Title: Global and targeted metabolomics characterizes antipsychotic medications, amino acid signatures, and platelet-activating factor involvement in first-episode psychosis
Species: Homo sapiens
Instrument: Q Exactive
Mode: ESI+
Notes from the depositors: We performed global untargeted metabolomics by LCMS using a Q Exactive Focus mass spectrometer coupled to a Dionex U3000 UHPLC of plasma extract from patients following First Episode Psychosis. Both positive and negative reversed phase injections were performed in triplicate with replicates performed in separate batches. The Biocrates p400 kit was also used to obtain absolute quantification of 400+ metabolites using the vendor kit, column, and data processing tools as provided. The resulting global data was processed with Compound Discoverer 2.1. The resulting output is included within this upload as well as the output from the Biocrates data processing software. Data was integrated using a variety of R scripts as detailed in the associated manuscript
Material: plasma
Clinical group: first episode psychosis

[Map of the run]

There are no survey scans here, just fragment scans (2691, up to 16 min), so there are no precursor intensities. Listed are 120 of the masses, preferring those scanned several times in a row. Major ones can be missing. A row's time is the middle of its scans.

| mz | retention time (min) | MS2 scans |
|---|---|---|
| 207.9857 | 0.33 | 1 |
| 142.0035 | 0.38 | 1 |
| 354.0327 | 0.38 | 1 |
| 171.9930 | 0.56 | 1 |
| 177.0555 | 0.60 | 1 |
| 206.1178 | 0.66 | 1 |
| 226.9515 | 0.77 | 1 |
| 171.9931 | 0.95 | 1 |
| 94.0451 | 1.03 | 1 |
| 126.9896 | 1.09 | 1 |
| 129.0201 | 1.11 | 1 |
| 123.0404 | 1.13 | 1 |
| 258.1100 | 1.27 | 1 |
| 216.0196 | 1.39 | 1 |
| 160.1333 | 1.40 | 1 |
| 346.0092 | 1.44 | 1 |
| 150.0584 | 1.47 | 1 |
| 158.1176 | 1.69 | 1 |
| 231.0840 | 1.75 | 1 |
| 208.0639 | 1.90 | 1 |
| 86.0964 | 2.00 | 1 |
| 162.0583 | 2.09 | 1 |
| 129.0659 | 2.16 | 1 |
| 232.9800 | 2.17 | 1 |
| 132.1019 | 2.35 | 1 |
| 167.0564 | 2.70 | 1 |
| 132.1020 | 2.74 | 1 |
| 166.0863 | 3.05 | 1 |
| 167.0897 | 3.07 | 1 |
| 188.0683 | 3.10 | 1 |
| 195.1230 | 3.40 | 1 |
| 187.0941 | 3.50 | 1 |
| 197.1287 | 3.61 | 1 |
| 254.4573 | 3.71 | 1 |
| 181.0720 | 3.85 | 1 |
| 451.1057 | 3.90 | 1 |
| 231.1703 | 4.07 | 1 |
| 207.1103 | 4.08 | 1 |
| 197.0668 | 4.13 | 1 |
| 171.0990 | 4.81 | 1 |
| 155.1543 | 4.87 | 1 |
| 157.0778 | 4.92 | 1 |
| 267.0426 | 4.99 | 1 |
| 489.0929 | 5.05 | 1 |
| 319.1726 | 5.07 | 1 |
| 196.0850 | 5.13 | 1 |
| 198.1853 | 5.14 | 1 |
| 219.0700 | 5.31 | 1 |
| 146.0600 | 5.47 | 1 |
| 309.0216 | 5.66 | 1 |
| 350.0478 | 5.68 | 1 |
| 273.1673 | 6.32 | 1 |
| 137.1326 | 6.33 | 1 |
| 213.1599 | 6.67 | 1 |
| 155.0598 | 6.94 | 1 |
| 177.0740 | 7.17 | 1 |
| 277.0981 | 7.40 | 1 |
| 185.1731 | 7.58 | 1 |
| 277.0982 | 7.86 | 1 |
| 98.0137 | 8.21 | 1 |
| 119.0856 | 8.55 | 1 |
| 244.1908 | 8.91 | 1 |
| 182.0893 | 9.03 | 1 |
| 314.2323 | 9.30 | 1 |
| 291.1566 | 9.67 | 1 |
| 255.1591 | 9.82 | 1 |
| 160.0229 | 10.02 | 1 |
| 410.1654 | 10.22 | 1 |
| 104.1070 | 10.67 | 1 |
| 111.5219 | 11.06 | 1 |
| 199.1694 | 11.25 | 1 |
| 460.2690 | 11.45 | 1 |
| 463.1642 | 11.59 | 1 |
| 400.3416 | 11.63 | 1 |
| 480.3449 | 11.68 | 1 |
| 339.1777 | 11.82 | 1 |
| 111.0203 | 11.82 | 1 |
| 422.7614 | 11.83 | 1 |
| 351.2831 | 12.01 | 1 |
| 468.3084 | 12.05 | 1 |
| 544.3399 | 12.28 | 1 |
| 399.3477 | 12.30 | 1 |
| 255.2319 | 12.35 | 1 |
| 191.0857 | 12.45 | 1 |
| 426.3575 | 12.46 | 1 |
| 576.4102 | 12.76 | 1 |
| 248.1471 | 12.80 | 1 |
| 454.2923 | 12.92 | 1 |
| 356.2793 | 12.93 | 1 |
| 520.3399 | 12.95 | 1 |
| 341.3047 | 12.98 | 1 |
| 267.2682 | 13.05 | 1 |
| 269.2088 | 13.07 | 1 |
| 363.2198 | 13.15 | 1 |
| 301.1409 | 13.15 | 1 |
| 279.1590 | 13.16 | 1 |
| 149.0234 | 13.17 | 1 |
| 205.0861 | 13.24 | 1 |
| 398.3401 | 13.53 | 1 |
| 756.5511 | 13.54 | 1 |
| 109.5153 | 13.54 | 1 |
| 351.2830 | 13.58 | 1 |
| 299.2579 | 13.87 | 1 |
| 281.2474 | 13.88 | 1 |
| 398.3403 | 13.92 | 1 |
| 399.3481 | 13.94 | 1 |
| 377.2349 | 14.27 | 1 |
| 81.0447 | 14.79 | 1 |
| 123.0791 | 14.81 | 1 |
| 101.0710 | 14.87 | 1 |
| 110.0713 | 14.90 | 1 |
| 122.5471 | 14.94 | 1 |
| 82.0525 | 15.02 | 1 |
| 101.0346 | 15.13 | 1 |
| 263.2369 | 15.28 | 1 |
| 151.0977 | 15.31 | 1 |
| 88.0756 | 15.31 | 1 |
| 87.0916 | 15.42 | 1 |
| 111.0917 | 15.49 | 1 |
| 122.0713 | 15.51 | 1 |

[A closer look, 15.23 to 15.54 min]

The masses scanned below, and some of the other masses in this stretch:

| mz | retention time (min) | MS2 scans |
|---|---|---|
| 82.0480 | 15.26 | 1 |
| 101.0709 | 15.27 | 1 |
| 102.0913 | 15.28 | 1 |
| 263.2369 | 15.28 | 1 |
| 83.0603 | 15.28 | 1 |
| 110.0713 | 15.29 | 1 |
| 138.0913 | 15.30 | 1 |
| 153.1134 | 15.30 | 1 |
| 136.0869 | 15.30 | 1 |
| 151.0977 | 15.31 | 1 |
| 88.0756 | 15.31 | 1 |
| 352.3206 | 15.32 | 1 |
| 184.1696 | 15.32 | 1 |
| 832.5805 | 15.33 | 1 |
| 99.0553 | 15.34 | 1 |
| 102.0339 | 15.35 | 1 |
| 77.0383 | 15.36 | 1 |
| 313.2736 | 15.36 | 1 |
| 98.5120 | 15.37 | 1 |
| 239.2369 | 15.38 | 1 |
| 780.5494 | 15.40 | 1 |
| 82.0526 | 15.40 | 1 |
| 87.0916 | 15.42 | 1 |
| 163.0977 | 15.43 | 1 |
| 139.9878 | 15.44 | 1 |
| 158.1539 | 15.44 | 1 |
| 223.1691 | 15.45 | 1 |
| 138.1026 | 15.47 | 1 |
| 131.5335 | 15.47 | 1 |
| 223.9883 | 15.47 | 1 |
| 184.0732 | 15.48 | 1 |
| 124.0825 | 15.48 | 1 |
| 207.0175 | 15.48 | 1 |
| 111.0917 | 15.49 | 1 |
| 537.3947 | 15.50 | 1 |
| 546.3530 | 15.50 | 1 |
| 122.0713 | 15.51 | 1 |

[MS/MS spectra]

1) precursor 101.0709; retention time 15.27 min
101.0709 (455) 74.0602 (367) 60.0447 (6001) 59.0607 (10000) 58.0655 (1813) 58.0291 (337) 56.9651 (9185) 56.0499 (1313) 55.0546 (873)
The ion is C4H9N2O+. (p = 0.95).
Assigned peaks:
101.0709 precursor
60.0447 C2H6NO+ (loss of C2H3N)
59.0607 C2H7N2+ (loss of C2H2O)
58.0655 C3H8N+ (loss of HNCO)
56.0499 C3H6N+ (loss of CH3NO)

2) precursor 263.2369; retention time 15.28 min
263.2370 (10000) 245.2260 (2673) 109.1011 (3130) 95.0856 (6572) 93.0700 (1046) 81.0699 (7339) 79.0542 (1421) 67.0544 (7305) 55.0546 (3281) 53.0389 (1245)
The ion is C18H31O+. (p = 1.00).
Assigned peaks:
263.2370 precursor
245.2260 C18H29+ (loss of H2O)
109.1011 C8H13+
95.0856 C7H11+
93.0700 C7H9+
81.0699 C6H9+
79.0542 C6H7+
67.0544 C5H7+
55.0546 C4H7+
53.0389 C4H5+

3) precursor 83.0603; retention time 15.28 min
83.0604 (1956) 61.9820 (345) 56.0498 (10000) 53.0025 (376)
C4H7N2+; most likely C4H6N2 as [M+H]+. No structure assigned. (p = 0.99).
Assigned peaks:
83.0604 precursor
56.0498 C3H6N+ (loss of HCN)
Chance of each structure for C4H6N2 [M+H]+:
Fomepizole, Cc1cn[nH]c1 0.47
1-Methylimidazole, Cn1ccnc1 0.10
4-methylimidazole, Cc1cnc[nH]1 0.05
none of these 0.38

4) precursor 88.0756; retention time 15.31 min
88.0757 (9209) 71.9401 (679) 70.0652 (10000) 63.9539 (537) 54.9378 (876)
C4H10NO+; most likely C4H9NO as [M+H]+. No structure assigned. (p = 0.96).
Assigned peaks:
88.0757 precursor
70.0652 C4H8N+ (loss of H2O)
Chance of each structure for C4H9NO [M+H]+:
Morpholine, C1COCCN1 0.25
2-(1-Aziridinyl)ethanol, OCCN1CC1 0.08
3-aminobutan-2-one, CC(=O)C(C)N 0.03
none of these 0.64

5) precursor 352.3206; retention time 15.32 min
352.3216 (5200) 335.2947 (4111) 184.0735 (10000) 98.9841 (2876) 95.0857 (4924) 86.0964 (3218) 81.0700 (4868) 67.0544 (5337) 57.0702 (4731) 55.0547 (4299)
Mass differences fit NH3 to 335.2947. By mass alone: 95.0857 C7H11+, 86.0964 C5H12N+, 81.0700 C6H9+, 67.0544 C5H7+, 57.0702 C4H9+, 55.0547 C4H7+. No formula scored well. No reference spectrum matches.

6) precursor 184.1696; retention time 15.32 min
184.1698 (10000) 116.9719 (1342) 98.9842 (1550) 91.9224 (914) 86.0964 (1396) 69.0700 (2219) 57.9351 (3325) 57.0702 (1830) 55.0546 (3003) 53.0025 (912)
Tentative composition C11H22NO+. (p = 0.71).
Assigned peaks:
184.1698 precursor
86.0964 C5H12N+ (loss of C6H10O)
69.0700 C5H9+
57.0702 C4H9+
55.0546 C4H7+
53.0025 C3HO+

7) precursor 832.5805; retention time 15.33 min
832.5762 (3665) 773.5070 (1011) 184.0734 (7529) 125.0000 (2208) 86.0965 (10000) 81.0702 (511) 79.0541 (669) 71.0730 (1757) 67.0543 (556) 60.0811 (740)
[M+H]+ of PC 40:7, C48H82NO8P. (p = 0.91).
Assigned peaks:
832.5762 precursor
184.0734 C5H15NO4P+
125.0000 C2H6O4P+
86.0965 C5H12N+
81.0702 C6H9+
79.0541 C6H7+
67.0543 C5H7+
60.0811 C3H10N+

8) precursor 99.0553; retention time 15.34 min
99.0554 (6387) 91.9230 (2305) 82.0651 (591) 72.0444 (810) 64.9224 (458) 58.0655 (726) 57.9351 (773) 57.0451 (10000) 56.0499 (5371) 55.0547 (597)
C4H7N2O+; most likely C4H6N2O as [M+H]+. No structure assigned. (p = 0.90).
Assigned peaks:
99.0554 precursor
72.0444 C3H6NO+ (loss of HCN)
57.0451 C2H5N2+ (loss of C2H2O)
56.0499 C3H6N+ (loss of HNCO)
Chance of each structure:
N-cyano-N-methylacetamide, CC(=O)N(C)C#N as [M+H]+ 0.06
CC(=O)NNC(C)=O as [M+H-H2O]+ 0.06
none of these 0.88

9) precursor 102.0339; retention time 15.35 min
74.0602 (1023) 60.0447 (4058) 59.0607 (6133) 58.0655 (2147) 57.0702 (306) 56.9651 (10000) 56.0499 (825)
No formula scored well. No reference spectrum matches.

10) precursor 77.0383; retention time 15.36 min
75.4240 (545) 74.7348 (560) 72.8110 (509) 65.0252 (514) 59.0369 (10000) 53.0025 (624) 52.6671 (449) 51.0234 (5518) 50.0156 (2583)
The ion is C6H5+. Possibly formed in the source.

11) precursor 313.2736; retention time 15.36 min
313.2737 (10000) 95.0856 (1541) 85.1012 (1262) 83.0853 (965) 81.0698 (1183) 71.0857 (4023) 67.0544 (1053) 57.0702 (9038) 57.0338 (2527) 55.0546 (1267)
The ion is C19H37O3+. (p = 1.00).
Assigned peaks:
313.2737 precursor
95.0856 C7H11+
85.1012 C6H13+
83.0853 C6H11+
81.0698 C6H9+
71.0857 C5H11+
67.0544 C5H7+
57.0702 C4H9+
57.0338 C3H5O+
55.0546 C4H7+

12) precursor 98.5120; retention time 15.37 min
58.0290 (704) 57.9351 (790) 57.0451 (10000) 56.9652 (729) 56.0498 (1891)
No formula scored well. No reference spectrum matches.

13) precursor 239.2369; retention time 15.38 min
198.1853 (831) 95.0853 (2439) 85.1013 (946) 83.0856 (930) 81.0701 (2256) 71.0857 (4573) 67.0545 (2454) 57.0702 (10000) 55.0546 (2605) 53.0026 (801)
The ion is C16H31O+. (p = 1.00).
Assigned peaks:
95.0853 C7H11+
85.1013 C6H13+
83.0856 C6H11+
81.0701 C6H9+
71.0857 C5H11+
67.0545 C5H7+
57.0702 C4H9+
55.0546 C4H7+

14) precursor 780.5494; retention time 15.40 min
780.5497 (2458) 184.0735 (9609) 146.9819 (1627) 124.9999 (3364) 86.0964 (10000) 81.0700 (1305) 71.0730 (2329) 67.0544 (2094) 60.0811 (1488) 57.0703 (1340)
Tentatively the lipid PC 36:5 (C44H78NO8P, [M+H]+). (p = 0.68).
Assigned peaks:
780.5497 precursor
184.0735 C5H15NO4P+
124.9999 C2H6O4P+
86.0964 C5H12N+
81.0700 C6H9+
67.0544 C5H7+
60.0811 C3H10N+
57.0703 C4H9+

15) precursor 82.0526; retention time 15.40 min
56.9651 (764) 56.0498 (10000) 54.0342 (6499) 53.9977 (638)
By mass alone: 54.0342 C3H4N+. No formula scored well. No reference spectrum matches.

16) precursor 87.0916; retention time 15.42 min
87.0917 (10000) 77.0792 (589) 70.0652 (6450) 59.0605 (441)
The ion is C4H11N2+. (p = 1.00).
Assigned peaks:
87.0917 precursor
70.0652 C4H8N+ (loss of NH3)
59.0605 C2H7N2+ (loss of C2H4)
Chance of each structure for C4H10N2 [M+H]+:
3-iminobutan-2-amine, CC(=N)C(C)N 0.06
2-methylcyclopropane-1,1-diamine, CC1CC1(N)N 0.04
none of these 0.90

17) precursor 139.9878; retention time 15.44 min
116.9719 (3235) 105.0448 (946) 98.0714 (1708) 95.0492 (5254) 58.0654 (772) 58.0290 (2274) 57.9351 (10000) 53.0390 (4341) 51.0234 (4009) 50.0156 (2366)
No formula scored well. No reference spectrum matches.

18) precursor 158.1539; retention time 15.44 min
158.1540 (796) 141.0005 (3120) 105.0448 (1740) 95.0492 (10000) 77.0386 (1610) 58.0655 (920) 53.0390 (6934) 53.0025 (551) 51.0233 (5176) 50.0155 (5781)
Tentative composition C9H20NO+. This spectrum alone may not be enough to confirm it.

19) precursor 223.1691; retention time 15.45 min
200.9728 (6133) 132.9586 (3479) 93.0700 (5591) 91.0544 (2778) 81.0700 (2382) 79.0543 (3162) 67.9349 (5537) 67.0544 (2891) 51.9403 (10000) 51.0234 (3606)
C14H23O2+; most likely C14H22O2 as [M+H]+. No structure assigned. Much of the strong signal is not assigned to this ion.

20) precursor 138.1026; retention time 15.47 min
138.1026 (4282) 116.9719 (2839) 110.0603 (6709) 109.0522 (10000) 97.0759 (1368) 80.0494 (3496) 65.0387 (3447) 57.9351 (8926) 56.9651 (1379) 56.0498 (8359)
Tentative composition C7H12N3+. Much of the strong signal is not assigned to this ion.

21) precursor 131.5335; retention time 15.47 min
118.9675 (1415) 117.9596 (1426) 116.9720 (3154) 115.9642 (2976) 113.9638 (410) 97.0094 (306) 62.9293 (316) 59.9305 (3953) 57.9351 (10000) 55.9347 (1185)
Likely inorganic or metal-containing ion. (p = 0.80)

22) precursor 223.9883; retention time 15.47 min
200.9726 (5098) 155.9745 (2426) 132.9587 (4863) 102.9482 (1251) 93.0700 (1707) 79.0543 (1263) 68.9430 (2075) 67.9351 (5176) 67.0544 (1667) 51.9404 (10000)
Likely inorganic or metal-containing ion. (p = 0.80)

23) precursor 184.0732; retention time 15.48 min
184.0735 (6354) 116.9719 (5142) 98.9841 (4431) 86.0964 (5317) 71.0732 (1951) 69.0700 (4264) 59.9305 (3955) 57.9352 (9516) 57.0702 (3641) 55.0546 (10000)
The ion is C5H15NO4P+. A better scan would help confirm this. (p = 0.96).
Assigned peaks:
184.0735 precursor
98.9841 H4O4P+ (loss of C5H11N)
86.0964 C5H12N+ (loss of H3PO4)
69.0700 C5H9+
57.0702 C4H9+
55.0546 C4H7+
Chance of each structure:
Phosphocholine, C[N+](C)(C)CCOP(=O)([O-])O as [M]+ 0.09
trimethyl(1-phosphonooxyethyl)azanium, CC(OP(=O)(O)O)[N+](C)(C)C as [M]+ 0.04
none of these 0.87

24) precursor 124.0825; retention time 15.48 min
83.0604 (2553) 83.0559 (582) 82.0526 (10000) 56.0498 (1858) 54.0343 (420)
No formula scored well. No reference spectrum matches.

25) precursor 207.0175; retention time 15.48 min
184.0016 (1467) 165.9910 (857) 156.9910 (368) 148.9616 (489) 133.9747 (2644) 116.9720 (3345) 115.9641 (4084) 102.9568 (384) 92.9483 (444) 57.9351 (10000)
Likely inorganic or metal-containing ion. (p = 0.80)

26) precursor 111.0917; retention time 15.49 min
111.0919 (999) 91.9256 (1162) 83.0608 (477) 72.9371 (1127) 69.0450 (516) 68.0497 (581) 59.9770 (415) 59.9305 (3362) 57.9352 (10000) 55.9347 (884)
Likely inorganic or metal-containing ion. (p = 0.80)

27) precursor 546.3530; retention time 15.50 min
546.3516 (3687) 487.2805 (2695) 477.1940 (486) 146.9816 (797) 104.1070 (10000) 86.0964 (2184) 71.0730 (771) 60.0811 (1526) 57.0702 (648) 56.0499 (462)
C26H54NNaO7P+; most likely C26H54NO7P as [M+Na]+. No structure assigned. (p = 0.99). Likely class: Glycerophospholipids.
Assigned peaks:
546.3516 precursor
487.2805 C23H45NaO7P+ (loss of C3H9N)
146.9816 C2H5NaO4P+
104.1070 C5H14NO+
86.0964 C5H12N+
60.0811 C3H10N+
57.0702 C4H9+
56.0499 C3H6N+

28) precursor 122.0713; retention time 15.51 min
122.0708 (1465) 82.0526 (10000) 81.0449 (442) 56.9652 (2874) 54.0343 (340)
C6H8N3+; most likely C6H7N3 as [M+H]+. No structure assigned. (p = 0.75).
Assigned peaks:
122.0708 precursor
81.0449 C4H5N2+ (loss of C2H3N)

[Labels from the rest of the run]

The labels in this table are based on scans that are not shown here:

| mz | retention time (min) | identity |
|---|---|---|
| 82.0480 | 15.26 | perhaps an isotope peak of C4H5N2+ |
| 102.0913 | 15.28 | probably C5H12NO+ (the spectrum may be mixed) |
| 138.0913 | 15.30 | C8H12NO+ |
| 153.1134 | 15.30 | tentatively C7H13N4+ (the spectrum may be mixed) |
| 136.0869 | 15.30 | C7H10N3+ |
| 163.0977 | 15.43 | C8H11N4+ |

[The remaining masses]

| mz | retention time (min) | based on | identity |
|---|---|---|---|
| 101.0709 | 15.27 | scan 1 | C4H9N2O+ |
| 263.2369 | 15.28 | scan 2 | C18H31O+ |
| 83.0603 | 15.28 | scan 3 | probably C4H6N2 [M+H]+ |
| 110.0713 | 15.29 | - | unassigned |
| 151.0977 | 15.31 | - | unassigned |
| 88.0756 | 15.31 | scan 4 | probably C4H9NO [M+H]+ |
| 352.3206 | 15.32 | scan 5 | unassigned |
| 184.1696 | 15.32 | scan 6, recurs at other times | tentatively C11H22NO+ (perhaps background, or a peak's tail) |
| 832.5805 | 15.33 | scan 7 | PC 40:7, C48H82NO8P [M+H]+ |
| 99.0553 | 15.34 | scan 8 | probably C4H6N2O [M+H]+ |
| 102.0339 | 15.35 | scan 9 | unassigned |
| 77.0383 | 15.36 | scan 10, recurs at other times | probably C6H5+ (perhaps background, or a peak's tail) |
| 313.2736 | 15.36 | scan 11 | C19H37O3+ |
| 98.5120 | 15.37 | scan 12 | unassigned |
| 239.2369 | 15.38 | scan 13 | C16H31O+ |
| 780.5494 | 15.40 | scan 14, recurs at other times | tentatively PC 36:5, C44H78NO8P [M+H]+ (perhaps background, or a peak's tail) |
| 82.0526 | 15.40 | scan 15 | unassigned |
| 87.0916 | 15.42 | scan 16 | C4H11N2+ |
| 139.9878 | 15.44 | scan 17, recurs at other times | unassigned (perhaps background, or a peak's tail) |
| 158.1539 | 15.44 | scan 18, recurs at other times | tentatively C9H20NO+ (perhaps background, or a peak's tail) |
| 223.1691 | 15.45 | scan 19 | probably C14H22O2 [M+H]+ (the spectrum may be mixed) |
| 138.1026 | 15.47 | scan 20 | tentatively C7H12N3+ (the spectrum may be mixed) |
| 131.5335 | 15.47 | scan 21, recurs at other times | probably an inorganic or metal-containing ion (perhaps background, or a peak's tail) |
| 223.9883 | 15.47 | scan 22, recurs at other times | probably an inorganic or metal-containing ion (perhaps background, or a peak's tail) |
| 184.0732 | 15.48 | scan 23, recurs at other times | probably C5H15NO4P+ (perhaps background, or a peak's tail) |
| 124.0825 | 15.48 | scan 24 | unassigned |
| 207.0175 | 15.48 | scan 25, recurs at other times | probably an inorganic or metal-containing ion (perhaps background, or a peak's tail) |
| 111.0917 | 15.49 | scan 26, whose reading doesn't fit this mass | unassigned |
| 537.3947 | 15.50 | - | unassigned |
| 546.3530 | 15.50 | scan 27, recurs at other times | probably C26H54NO7P [M+Na]+ (perhaps background, or a peak's tail) |
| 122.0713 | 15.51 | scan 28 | probably C6H7N3 [M+H]+ |